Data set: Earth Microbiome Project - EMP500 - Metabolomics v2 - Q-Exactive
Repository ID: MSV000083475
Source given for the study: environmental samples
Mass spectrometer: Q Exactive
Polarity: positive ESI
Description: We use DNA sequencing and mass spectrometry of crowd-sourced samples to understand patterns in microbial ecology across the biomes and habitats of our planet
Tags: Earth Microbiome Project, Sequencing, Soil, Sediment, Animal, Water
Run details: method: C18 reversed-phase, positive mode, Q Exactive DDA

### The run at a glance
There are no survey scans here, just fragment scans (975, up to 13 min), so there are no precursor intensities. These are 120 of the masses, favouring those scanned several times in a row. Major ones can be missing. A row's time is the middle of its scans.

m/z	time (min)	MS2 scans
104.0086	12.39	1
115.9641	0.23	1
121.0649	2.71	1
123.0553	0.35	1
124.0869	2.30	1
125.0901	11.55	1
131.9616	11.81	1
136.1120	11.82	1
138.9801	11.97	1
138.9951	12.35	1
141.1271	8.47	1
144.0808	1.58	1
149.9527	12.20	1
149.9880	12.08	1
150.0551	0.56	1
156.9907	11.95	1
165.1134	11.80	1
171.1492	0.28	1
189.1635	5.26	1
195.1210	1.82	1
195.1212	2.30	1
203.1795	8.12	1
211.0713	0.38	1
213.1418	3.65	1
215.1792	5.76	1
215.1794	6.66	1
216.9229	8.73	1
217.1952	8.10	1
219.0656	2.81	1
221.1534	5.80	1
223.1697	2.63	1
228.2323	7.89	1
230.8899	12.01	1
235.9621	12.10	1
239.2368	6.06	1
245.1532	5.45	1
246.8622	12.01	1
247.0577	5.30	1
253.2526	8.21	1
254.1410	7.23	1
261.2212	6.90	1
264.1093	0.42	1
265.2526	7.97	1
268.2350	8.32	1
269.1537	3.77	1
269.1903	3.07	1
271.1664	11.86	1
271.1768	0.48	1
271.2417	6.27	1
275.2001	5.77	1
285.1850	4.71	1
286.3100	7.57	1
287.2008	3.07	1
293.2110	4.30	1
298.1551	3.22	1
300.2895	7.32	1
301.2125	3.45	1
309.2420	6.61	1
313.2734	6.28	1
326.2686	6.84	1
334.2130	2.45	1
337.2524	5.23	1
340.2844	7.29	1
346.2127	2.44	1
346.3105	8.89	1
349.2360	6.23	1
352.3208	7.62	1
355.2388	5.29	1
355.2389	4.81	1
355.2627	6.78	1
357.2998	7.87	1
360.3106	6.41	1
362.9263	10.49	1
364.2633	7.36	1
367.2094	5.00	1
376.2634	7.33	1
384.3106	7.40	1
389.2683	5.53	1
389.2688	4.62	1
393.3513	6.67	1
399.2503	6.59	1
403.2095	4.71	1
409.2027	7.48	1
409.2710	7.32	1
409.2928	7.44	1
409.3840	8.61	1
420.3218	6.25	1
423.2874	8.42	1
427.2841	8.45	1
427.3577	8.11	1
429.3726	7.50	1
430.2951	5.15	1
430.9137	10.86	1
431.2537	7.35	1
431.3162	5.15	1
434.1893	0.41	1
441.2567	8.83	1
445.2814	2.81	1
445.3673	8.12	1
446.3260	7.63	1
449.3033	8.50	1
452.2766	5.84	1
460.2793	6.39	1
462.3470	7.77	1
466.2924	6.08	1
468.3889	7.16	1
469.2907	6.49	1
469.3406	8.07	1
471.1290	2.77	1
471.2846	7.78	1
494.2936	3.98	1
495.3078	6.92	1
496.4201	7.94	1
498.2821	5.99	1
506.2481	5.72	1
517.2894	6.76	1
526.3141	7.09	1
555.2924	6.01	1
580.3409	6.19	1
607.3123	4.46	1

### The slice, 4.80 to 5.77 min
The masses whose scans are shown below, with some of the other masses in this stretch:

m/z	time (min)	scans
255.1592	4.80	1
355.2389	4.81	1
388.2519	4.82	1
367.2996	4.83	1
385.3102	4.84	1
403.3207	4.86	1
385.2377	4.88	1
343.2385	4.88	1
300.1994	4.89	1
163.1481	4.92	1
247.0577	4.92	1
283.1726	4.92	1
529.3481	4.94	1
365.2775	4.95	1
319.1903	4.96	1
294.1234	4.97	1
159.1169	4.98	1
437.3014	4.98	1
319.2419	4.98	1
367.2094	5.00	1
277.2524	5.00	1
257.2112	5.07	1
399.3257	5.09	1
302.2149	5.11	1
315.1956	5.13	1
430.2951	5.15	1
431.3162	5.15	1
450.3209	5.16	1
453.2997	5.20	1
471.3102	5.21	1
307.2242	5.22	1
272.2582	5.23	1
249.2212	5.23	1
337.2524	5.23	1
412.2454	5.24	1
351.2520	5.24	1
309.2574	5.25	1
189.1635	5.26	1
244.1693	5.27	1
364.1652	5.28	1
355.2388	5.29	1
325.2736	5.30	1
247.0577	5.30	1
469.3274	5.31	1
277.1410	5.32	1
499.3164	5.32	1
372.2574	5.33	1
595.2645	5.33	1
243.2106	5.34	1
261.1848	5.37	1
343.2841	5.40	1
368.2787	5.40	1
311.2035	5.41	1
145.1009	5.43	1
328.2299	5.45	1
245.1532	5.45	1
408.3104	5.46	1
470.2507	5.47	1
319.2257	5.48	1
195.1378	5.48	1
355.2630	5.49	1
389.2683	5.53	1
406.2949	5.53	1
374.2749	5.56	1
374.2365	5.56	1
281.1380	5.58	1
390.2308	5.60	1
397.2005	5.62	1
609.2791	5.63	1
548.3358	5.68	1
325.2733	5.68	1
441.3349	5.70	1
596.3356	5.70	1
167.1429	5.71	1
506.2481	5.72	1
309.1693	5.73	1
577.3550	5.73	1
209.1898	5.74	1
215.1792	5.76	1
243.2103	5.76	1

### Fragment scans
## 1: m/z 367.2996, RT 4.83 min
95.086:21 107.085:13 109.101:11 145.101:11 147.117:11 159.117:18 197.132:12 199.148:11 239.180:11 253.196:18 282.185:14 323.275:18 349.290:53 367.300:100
The ion is C26H39O+. Confidence 0.97. Likely class: Steroids and steroid derivatives.
Peak formulas, by exact mass: 367.300 C26H39O+ (precursor); 253.196 C19H25+ (C7H14O lost); 239.180 C18H23+ (C8H16O lost); 199.148 C15H19+ (C11H20O lost); 197.132 C15H17+ (C11H22O lost); 159.117 C12H15+; 147.117 C11H15+; 145.101 C11H13+; 109.101 C8H13+; 107.085 C8H11+; 95.086 C7H11+

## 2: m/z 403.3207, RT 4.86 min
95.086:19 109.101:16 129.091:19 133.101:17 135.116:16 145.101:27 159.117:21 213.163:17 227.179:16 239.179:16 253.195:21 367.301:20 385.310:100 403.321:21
The ion is C26H43O3+. Confidence 1.00. Likely class: Steroids and steroid derivatives.
Peak formulas, by exact mass: 403.321 C26H43O3+ (precursor); 385.310 C26H41O2+ (H2O lost); 227.179 C17H23+ (C9H20O3 lost); 213.163 C16H21+ (C10H22O3 lost); 159.117 C12H15+; 145.101 C11H13+; 135.116 C10H15+; 133.101 C10H13+; 129.091 C7H13O2+; 109.101 C8H13+; 95.086 C7H11+

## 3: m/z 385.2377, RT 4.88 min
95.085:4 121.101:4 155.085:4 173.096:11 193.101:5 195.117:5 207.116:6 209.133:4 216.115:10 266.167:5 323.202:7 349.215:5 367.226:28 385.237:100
The ion is C24H33O4+. Confidence 0.99.
Peak formulas, by exact mass: 385.237 C24H33O4+ (precursor); 367.226 C24H31O3+ (H2O lost); 266.167 C19H22O+•; 216.115 C14H16O2+•; 209.133 C16H17+ (C8H16O4 lost); 207.116 C16H15+ (C8H18O4 lost); 195.117 C15H15+ (C9H18O4 lost); 193.101 C15H13+ (C9H20O4 lost); 173.096 C12H13O+; 155.085 C12H11+; 121.101 C9H13+; 95.085 C7H11+

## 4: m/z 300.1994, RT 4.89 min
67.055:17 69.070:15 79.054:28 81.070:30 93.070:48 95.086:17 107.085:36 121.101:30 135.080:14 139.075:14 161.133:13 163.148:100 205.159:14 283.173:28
The ion is C16H30NO2S+. Confidence 0.93.
Peak formulas, by exact mass: 283.173 C16H27O2S+ (NH3 lost); 205.159 C14H21O+; 163.148 C12H19+ (C4H11NO2S lost); 161.133 C12H17+; 139.075 C8H11O2+ (C8H19NS lost); 135.080 C9H11O+; 121.101 C9H13+ (C7H17NO2S lost); 107.085 C8H11+ (C8H19NO2S lost); 95.086 C7H11+; 93.070 C7H9+; 81.070 C6H9+; 79.054 C6H7+; 69.070 C5H9+; 67.055 C5H7+

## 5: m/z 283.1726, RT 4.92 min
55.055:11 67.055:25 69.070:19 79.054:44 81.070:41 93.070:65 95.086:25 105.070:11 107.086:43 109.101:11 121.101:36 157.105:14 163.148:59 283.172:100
Tentative composition C16H27O2S+. This ion alone may not settle the call. Confidence 0.87.
Peak formulas, by exact mass: 283.172 C16H27O2S+ (precursor); 163.148 C12H19+ (C4H8O2S lost); 157.105 C9H17S+ (C7H10O2 lost); 121.101 C9H13+ (C7H14O2S lost); 109.101 C8H13+ (C8H14O2S lost); 107.086 C8H11+ (C8H16O2S lost); 105.070 C8H9+ (C8H18O2S lost); 95.086 C7H11+ (C9H16O2S lost); 93.070 C7H9+ (C9H18O2S lost); 81.070 C6H9+; 79.054 C6H7+; 69.070 C5H9+; 67.055 C5H7+; 55.055 C4H7+

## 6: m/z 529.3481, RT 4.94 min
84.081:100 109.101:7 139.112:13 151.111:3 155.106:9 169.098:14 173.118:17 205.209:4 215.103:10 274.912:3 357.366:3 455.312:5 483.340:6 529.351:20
Tentative composition C27H49N2O8+. This ion alone may not settle the call. Confidence 0.69.
Peak formulas, by exact mass: 529.351 C27H49N2O8+ (precursor); 455.312 C24H43N2O6+ (C3H6O2 lost); 215.103 C9H15N2O4+; 173.118 C9H17O3+; 169.098 C8H13N2O2+; 155.106 C9H15O2+; 139.112 C9H15O+; 109.101 C8H13+; 84.081 C5H10N+

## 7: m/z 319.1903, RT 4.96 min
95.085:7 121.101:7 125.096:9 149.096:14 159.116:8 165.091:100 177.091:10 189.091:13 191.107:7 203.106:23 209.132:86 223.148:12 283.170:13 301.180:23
The ion is C19H27O4+. Confidence 1.00.
Peak formulas, by exact mass: 301.180 C19H25O3+ (H2O lost); 283.170 C19H23O2+ (2 H2O lost); 223.148 C17H19+; 209.132 C16H17+; 203.106 C13H15O2+ (C6H12O2 lost); 191.107 C12H15O2+ (C7H12O2 lost); 189.091 C12H13O2+ (C7H14O2 lost); 177.091 C11H13O2+ (C8H14O2 lost); 165.091 C10H13O2+ (C9H14O2 lost); 159.116 C12H15+ (C7H12O4 lost); 149.096 C10H13O+ (C9H14O3 lost); 125.096 C8H13O+ (C11H14O3 lost); 121.101 C9H13+ (C10H14O4 lost); 95.085 C7H11+

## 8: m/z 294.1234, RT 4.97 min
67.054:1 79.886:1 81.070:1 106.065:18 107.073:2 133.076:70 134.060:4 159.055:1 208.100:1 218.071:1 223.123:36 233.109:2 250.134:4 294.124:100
Ion C17H16N3O2+, likely [M+H]+ of C17H15N3O2; structure open. Confidence 0.96.
Peak formulas, by exact mass: 294.124 C17H16N3O2+ (precursor); 250.134 C16H16N3+ (CO2 lost); 223.123 C15H15N2+ (C2HNO2 lost); 134.060 C8H8NO+ (C9H8N2O lost); 133.076 C8H9N2+ (C9H7NO2 lost); 106.065 C7H8N+ (C10H8N2O2 lost)

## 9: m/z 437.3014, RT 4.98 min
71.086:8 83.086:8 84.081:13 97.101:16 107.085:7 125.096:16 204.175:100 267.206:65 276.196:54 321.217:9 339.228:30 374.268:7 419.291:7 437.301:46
Tentative composition C24H41N2O5+. Confidence 0.64.
Peak formulas, by exact mass: 437.301 C24H41N2O5+ (precursor); 419.291 C24H39N2O4+ (H2O lost); 374.268 C23H36NO3+ (CH5NO2 lost); 339.228 C18H31N2O4+ (C6H10O lost); 321.217 C18H29N2O3+ (C6H12O2 lost); 276.196 C17H26NO2+ (C7H15NO3 lost); 267.206 C15H27N2O2+ (C9H14O3 lost); 204.175 C14H22N+; 125.096 C8H13O+; 107.085 C8H11+; 97.101 C7H13+; 84.081 C5H10N+; 83.086 C6H11+; 71.086 C5H11+

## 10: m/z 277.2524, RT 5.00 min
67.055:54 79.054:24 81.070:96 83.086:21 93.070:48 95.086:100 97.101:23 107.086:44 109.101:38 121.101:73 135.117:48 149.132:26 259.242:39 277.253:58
The ion is C19H33O+. Confidence 1.00.
Peak formulas, by exact mass: 277.253 C19H33O+ (precursor); 259.242 C19H31+ (H2O lost); 149.132 C11H17+ (C8H16O lost); 135.117 C10H15+ (C9H18O lost); 121.101 C9H13+ (C10H20O lost); 109.101 C8H13+ (C11H20O lost); 107.086 C8H11+ (C11H22O lost); 97.101 C7H13+ (C12H20O lost); 95.086 C7H11+ (C12H22O lost); 93.070 C7H9+ (C12H24O lost); 83.086 C6H11+ (C13H22O lost); 81.070 C6H9+ (C13H24O lost); 79.054 C6H7+ (C13H26O lost); 67.055 C5H7+

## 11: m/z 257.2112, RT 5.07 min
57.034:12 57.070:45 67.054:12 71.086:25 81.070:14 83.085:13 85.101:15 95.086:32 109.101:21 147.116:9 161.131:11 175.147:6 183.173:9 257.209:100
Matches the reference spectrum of MG 12:0: C15H30O4, ion [M+H-H2O]+.
Peak formulas, by exact mass: 257.209 C15H29O3+ (precursor); 183.173 C12H23O+ (C3H6O2 lost); 109.101 C8H13+ (C7H16O3 lost); 95.086 C7H11+ (C8H18O3 lost); 85.101 C6H13+ (C9H16O3 lost); 83.085 C6H11+ (C9H18O3 lost); 81.070 C6H9+ (C9H20O3 lost); 71.086 C5H11+ (C10H18O3 lost); 67.054 C5H7+ (C10H22O3 lost); 57.070 C4H9+; 57.034 C3H5O+

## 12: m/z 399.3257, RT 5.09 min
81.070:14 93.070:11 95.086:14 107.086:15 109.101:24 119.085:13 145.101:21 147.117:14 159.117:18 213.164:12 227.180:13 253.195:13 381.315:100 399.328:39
Level 3: related to the [M+H]+ ion of a known compound, CC(C)CCCC(C)C1CCC2C3CC4OC45CC(O)CCC5(C)C3CCC12C, with -H4 (-4.0313 Da). That gives C27H42O2 ([M+H]+). Probably four fewer hydrogens (two more double bonds or rings); the site is not known. The formula is firmer than the structure.
Peak formulas, by exact mass: 399.328 C27H43O2+ (precursor); 381.315 C27H41O+ (H2O lost); 227.180 C17H23+ (C10H20O2 lost); 213.164 C16H21+ (C11H22O2 lost); 159.117 C12H15+; 147.117 C11H15+; 145.101 C11H13+; 119.085 C9H11+; 109.101 C8H13+; 107.086 C8H11+; 95.086 C7H11+; 93.070 C7H9+; 81.070 C6H9+

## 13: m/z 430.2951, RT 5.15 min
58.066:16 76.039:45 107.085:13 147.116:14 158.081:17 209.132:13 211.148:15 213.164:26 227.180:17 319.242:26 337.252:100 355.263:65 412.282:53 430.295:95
Tentatively glycocholic acid, CC(CCC(=O)NCC(=O)O)C1CCC2C3C(O)CC4CC(O)CCC4(C)C3CC(O)C12C or a related isomer (C26H43NO6, [M+H-2H2O]+). Confidence 0.68.
Peak formulas, by exact mass: 430.295 C26H40NO4+ (precursor); 355.263 C24H35O2+ (C2H5NO2 lost); 337.252 C24H33O+ (C2H7NO3 lost); 319.242 C24H31+; 227.180 C17H23+; 213.164 C16H21+; 211.148 C16H19+; 209.132 C16H17+; 158.081 C7H12NO3+; 147.116 C11H15+; 107.085 C8H11+; 76.039 C2H6NO2+; 58.066 C3H8N+
Candidates for C26H43NO6 [M+H-2H2O]+, with the chance of each: glycocholic acid, CC(CCC(=O)NCC(=O)O)C1CCC2C3C(O)CC4CC(O)CCC4(C)C3CC(O)C12C 0.14; CC(CCC(=O)NCC(=O)O)C1CCC2C3(O)CCC4CC(O)CCC4(C)C3CC(O)C12C 0.06; not listed 0.80

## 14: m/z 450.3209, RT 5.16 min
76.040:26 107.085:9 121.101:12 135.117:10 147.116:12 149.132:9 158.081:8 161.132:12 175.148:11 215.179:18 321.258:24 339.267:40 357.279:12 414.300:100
Neutral formula C26H43NO5 ([M+H]+); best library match Glycoursodeoxycholic acid, SMILES CC(CCC(=O)NCC(=O)O)C1CCC2C3C(O)CC4CC(O)CCC4(C)C3CCC12C. The isomer glycodeoxycholic acid (CC(CCC(=O)NCC(=O)O)C1CCC2C3CCC4CC(O)CCC4(C)C3CC(O)C12C) fits about as well.
Peak formulas, by exact mass: 414.300 C26H40NO3+ (2 H2O lost); 339.267 C24H35O+; 321.258 C24H33+; 215.179 C16H23+; 175.148 C13H19+; 161.132 C12H17+; 158.081 C7H12NO3+; 149.132 C11H17+; 147.116 C11H15+; 135.117 C10H15+; 121.101 C9H13+; 107.085 C8H11+; 76.040 C2H6NO2+

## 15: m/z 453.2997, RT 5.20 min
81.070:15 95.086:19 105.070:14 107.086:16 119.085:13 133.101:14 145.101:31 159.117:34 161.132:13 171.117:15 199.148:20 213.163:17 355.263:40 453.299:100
The ion is C29H41O4+. This ion alone may not settle the call. Confidence 0.96.
Peak formulas, by exact mass: 453.299 C29H41O4+ (precursor); 355.263 C24H35O2+ (C5H6O2 lost); 213.163 C16H21+; 199.148 C15H19+; 171.117 C13H15+; 161.132 C12H17+; 159.117 C12H15+; 145.101 C11H13+; 133.101 C10H13+; 119.085 C9H11+; 107.086 C8H11+; 105.070 C8H9+; 95.086 C7H11+; 81.070 C6H9+

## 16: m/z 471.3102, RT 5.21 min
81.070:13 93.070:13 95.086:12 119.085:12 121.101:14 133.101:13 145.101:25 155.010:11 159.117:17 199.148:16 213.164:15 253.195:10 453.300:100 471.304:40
The ion is C29H43O5+. Confidence 0.98.
Peak formulas, by exact mass: 453.300 C29H41O4+ (H2O lost); 253.195 C19H25+; 213.164 C16H21+; 199.148 C15H19+; 159.117 C12H15+; 145.101 C11H13+; 133.101 C10H13+; 121.101 C9H13+; 119.085 C9H11+; 95.086 C7H11+; 93.070 C7H9+; 81.070 C6H9+

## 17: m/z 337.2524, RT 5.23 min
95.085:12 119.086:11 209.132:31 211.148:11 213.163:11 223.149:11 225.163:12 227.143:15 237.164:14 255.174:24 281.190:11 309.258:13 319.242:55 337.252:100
The ion is C24H33O+. Confidence 0.90.
Peak formulas, by exact mass: 337.252 C24H33O+ (precursor); 319.242 C24H31+ (H2O lost); 309.258 C23H33+ (CO lost); 281.190 C20H25O+ (C4H8 lost); 255.174 C18H23O+ (C6H10 lost); 237.164 C18H21+ (C6H12O lost); 227.143 C16H19O+ (C8H14 lost); 225.163 C17H21+ (C7H12O lost); 223.149 C17H19+ (C7H14O lost); 213.163 C16H21+ (C8H12O lost); 211.148 C16H19+ (C8H14O lost); 209.132 C16H17+ (C8H16O lost); 119.086 C9H11+; 95.085 C7H11+

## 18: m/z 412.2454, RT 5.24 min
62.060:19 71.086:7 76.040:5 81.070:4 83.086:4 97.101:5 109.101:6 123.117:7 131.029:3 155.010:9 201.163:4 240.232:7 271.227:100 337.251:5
Lipid: LPE 13:0 (C18H38NO7P, [M+H]+).
Peak formulas, by exact mass: 337.251 C17H38O4P+ (CHNO3 lost); 271.227 C16H31O3+ (C2H8NO4P lost); 240.232 C15H30NO+ (C3H9O6P lost); 155.010 C3H8O5P+; 123.117 C9H15+; 109.101 C8H13+; 97.101 C7H13+; 83.086 C6H11+; 81.070 C6H9+; 76.040 C2H6NO2+; 71.086 C5H11+; 62.060 C2H8NO+

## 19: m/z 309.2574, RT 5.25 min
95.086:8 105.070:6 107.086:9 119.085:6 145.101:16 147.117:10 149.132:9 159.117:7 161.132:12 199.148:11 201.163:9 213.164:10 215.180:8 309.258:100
The ion is C23H33+. This ion alone may not settle the call. Confidence 0.96.
Peak formulas, by exact mass: 309.258 C23H33+ (precursor); 215.180 C16H23+ (C7H10 lost); 213.164 C16H21+ (C7H12 lost); 201.163 C15H21+ (C8H12 lost); 199.148 C15H19+ (C8H14 lost); 161.132 C12H17+ (C11H16 lost); 159.117 C12H15+ (C11H18 lost); 149.132 C11H17+ (C12H16 lost); 147.117 C11H15+ (C12H18 lost); 145.101 C11H13+ (C12H20 lost); 119.085 C9H11+ (C14H22 lost); 107.086 C8H11+; 105.070 C8H9+; 95.086 C7H11+

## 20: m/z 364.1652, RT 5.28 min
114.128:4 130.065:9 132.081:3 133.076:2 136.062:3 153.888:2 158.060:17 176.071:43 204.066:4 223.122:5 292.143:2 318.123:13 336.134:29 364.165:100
Tentative composition C21H22N3O3+. Confidence 0.79.
Peak formulas, by exact mass: 364.165 C21H22N3O3+ (precursor); 336.134 C19H18N3O3+ (C2H4 lost); 318.123 C19H16N3O2+ (C2H6O lost); 223.122 C15H15N2+ (C6H7NO3 lost); 204.066 C11H10NO3+ (C10H12N2 lost); 176.071 C10H10NO2+ (C11H12N2O lost); 158.060 C10H8NO+; 133.076 C8H9N2+; 132.081 C9H10N+; 130.065 C9H8N+

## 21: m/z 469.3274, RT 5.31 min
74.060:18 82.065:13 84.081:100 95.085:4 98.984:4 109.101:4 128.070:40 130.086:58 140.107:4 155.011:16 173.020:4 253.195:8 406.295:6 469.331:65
Ranked ion formulas (unconfirmed): C25H45N2O6+ 0.55. Assuming C25H45N2O6+: fragment formulas: 406.295 C24H40NO4+, 253.195 C19H25+, 130.086 C6H12NO2+, 128.070 C6H10NO2+, 84.081 C5H10N+, 82.065 C5H8N+, 74.060 C3H8NO+.

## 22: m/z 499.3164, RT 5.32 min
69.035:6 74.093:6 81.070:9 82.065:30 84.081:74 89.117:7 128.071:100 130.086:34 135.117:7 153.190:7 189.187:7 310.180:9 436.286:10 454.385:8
Tentative composition C29H43N2O5+. Confidence 0.83.
Peak formulas, by exact mass: 436.286 C28H38NO3+ (CH5NO2 lost); 310.180 C20H24NO2+ (C9H19NO3 lost); 135.117 C10H15+; 130.086 C6H12NO2+; 128.071 C6H10NO2+; 84.081 C5H10N+; 82.065 C5H8N+; 81.070 C6H9+

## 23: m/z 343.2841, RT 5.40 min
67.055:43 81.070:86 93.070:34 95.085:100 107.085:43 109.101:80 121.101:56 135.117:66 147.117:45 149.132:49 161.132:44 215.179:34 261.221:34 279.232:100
Ion C20H39O4+, likely [M+H]+ of C20H38O4; structure open. Confidence 0.76. Likely class: Fatty Acyls.
Peak formulas, by exact mass: 279.232 C18H31O2+; 261.221 C18H29O+; 161.132 C12H17+; 149.132 C11H17+; 147.117 C11H15+; 135.117 C10H15+; 121.101 C9H13+; 109.101 C8H13+; 107.085 C8H11+; 95.085 C7H11+; 93.070 C7H9+; 81.070 C6H9+; 67.055 C5H7+

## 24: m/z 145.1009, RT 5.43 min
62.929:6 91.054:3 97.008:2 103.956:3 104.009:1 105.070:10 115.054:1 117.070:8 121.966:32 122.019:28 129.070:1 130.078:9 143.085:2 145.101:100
The ion is C11H13+. This scan alone may not settle the call.

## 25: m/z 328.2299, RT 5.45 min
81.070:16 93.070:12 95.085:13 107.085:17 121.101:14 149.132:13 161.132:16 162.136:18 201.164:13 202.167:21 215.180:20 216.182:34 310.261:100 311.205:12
Tentative composition C18H34NO2S+. This scan alone may not settle the call.

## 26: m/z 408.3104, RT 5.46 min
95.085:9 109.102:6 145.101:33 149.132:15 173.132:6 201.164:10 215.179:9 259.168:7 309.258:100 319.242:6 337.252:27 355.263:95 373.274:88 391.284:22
[M+NH4]+ of C24H38O4. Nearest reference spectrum 12-Ketolithocholic acid, CC12C(=O)CC3C(CCC4CC(O)CCC43C)C1CCC2C(C)CCC(=O)O; the fit is partial, so an isomer is as likely.
Peak formulas, by exact mass: 391.284 C24H39O4+ (NH3 lost); 373.274 C24H37O3+ (H2O + NH3 lost); 355.263 C24H35O2+ (2 H2O + NH3 lost); 337.252 C24H33O+; 309.258 C23H33+; 109.102 C8H13+

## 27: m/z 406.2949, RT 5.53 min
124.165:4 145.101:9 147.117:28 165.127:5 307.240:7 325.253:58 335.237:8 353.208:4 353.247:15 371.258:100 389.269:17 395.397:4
The ion is C24H40NO4+. Confidence 1.00.
Peak formulas, by exact mass: 389.269 C24H37O4+ (NH3 lost); 371.258 C24H35O3+ (H2O + NH3 lost); 353.247 C24H33O2+ (2 H2O + NH3 lost); 335.237 C24H31O+; 325.253 C23H33O+; 165.127 C11H17O+; 147.117 C11H15+; 145.101 C11H13+

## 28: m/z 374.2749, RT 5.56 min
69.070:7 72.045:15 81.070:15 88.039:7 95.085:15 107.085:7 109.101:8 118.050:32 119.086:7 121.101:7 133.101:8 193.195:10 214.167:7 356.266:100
By mass alone: 133.101 C10H13+, 121.101 C9H13+, 119.086 C9H11+, 118.050 C4H8NO3+, 109.101 C8H13+, 107.085 C8H11+, 95.085 C7H11+, 88.039 C3H6NO2+, 81.070 C6H9+, 72.045 C3H6NO+, 69.070 C5H9+.

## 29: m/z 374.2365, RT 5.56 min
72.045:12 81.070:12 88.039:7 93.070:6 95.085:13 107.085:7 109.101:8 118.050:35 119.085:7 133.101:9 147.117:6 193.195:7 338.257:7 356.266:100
By mass alone: 147.117 C11H15+, 133.101 C10H13+, 119.085 C9H11+, 118.050 C4H8NO3+, 109.101 C8H13+, 107.085 C8H11+, 95.085 C7H11+, 93.070 C7H9+, 88.039 C3H6NO2+, 81.070 C6H9+, 72.045 C3H6NO+.

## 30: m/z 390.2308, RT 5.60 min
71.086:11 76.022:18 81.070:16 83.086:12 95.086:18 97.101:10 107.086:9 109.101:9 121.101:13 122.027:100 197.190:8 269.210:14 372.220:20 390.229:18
Ion C19H36NO5S+, likely [M+H]+ of C19H35NO5S; structure open. Confidence 0.94.
Peak formulas, by exact mass: 390.229 C19H36NO5S+ (precursor); 372.220 C19H34NO4S+ (H2O lost); 197.190 C13H25O+ (C6H11NO4S lost); 122.027 C3H8NO2S+; 121.101 C9H13+; 109.101 C8H13+; 107.086 C8H11+; 97.101 C7H13+; 95.086 C7H11+; 83.086 C6H11+; 81.070 C6H9+; 76.022 C2H6NS+; 71.086 C5H11+
Candidates for C19H35NO5S [M+H]+, with the chance of each: O=C(O)CCCCCCCCCCCCCCC(=O)NC(CS)C(=O)O (in silico) 0.18; not listed 0.82

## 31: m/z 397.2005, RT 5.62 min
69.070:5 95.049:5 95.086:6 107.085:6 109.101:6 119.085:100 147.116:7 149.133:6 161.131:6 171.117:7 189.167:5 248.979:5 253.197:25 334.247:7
The ion is C24H29O5+. Confidence 0.94.
Peak formulas, by exact mass: 171.117 C13H15+; 149.133 C11H17+; 147.116 C11H15+; 119.085 C9H11+; 109.101 C8H13+; 107.085 C8H11+; 95.086 C7H11+; 95.049 C6H7O+; 69.070 C5H9+

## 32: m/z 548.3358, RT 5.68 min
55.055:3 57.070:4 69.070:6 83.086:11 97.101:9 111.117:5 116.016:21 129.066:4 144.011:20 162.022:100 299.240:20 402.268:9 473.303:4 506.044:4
By mass alone: 111.117 C8H15+, 97.101 C7H13+, 83.086 C6H11+, 69.070 C5H9+. Ranked ion formulas (unconfirmed): C26H50N3O7S+ 0.10.

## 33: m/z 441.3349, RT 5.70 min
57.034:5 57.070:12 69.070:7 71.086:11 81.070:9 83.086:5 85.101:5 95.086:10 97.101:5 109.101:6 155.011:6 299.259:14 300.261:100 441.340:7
Tentative composition C29H45O3+. This scan alone may not settle the call. Some main peaks are unassigned, so the spectrum may be mixed.

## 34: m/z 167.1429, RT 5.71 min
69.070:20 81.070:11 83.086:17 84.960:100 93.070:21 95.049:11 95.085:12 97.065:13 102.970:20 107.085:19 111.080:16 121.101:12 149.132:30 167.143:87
The ion is C11H19O+. Confidence 1.00.
Peak formulas, by exact mass: 167.143 C11H19O+ (precursor); 149.132 C11H17+ (H2O lost); 121.101 C9H13+ (C2H6O lost); 111.080 C7H11O+ (C4H8 lost); 107.085 C8H11+ (C3H8O lost); 97.065 C6H9O+ (C5H10 lost); 95.085 C7H11+ (C4H8O lost); 95.049 C6H7O+ (C5H12 lost); 93.070 C7H9+ (C4H10O lost); 83.086 C6H11+ (C5H8O lost); 81.070 C6H9+ (C5H10O lost); 69.070 C5H9+ (C6H10O lost)

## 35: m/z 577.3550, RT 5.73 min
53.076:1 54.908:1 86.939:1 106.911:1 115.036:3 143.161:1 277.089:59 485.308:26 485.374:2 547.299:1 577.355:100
Tentative composition C40H46N2Na+. This ion alone may not settle the call. Confidence 0.61.
Peak formulas, by exact mass: 577.355 C40H46N2Na+ (precursor); 485.308 C36H39N+•; 277.089 C21H11N+•

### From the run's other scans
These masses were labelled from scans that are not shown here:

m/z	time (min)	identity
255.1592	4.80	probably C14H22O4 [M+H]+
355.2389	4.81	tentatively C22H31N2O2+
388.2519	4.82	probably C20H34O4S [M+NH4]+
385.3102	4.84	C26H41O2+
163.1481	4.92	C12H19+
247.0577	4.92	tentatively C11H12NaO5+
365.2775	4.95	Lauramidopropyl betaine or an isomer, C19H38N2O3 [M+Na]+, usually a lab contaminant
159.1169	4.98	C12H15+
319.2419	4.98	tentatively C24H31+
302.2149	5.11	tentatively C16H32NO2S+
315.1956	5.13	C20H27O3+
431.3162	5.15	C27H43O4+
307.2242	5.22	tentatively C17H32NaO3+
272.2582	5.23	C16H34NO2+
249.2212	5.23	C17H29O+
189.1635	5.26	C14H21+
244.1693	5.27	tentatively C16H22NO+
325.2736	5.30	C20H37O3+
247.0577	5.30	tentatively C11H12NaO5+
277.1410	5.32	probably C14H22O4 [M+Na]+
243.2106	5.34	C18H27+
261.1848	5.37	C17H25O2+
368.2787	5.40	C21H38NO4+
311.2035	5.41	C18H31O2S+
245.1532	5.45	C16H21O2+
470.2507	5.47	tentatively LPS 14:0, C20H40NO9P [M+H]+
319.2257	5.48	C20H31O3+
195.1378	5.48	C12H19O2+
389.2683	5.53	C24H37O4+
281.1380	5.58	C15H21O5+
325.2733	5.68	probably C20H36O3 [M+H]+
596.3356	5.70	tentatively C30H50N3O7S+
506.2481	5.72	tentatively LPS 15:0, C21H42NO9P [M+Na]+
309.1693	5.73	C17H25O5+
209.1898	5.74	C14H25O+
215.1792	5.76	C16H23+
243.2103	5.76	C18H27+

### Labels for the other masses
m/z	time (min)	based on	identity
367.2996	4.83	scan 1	C26H39O+
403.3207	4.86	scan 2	C26H43O3+
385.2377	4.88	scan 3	C24H33O4+
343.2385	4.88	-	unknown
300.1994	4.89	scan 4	C16H30NO2S+
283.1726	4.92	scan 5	tentatively C16H27O2S+
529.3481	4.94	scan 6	tentatively C27H49N2O8+
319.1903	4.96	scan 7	C19H27O4+
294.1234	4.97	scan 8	probably C17H15N3O2 [M+H]+
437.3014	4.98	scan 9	tentatively C24H41N2O5+
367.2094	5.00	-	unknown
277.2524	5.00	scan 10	C19H33O+
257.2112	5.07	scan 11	putatively MG 12:0, C15H30O4 [M+H-H2O]+
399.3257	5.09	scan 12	probably C27H42O2 [M+H]+
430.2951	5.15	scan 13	tentatively glycocholic acid or an isomer, C26H43NO6 [M+H-2H2O]+
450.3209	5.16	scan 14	putatively Glycoursodeoxycholic acid or an isomer, C26H43NO5 [M+H]+
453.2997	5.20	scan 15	probably C29H41O4+
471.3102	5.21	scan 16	C29H43O5+
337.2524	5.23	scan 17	C24H33O+
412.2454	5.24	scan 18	LPE 13:0, C18H38NO7P [M+H]+
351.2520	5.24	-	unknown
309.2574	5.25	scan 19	probably C23H33+
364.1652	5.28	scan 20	tentatively C21H22N3O3+
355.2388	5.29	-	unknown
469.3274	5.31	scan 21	unknown
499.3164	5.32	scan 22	tentatively C29H43N2O5+
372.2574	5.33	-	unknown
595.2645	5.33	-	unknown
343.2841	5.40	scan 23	probably C20H38O4 [M+H]+
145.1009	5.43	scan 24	probably C11H13+
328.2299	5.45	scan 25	tentatively C18H34NO2S+
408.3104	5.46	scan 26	tentatively 12-Ketolithocholic acid or an isomer, C24H38O4 [M+NH4]+
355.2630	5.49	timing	probably [M+H-2H2O]+ of the molecule that gives 408.3104 (tentatively 12-Ketolithocholic acid or an isomer)
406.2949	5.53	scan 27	C24H40NO4+
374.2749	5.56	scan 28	unknown
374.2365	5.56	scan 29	unknown
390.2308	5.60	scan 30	probably C19H35NO5S [M+H]+
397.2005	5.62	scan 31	C24H29O5+
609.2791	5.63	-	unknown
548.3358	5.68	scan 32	unknown
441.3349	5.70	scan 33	tentatively C29H45O3+ (the spectrum may be mixed)
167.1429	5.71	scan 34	C11H19O+
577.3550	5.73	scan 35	tentatively C40H46N2Na+

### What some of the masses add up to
- At 5.46 min, 2 masses probably come from one molecule, tentatively 12-Ketolithocholic acid or an isomer (C24H38O4): 408.3104 [M+NH4]+ and 355.2630 [M+H-2H2O]+.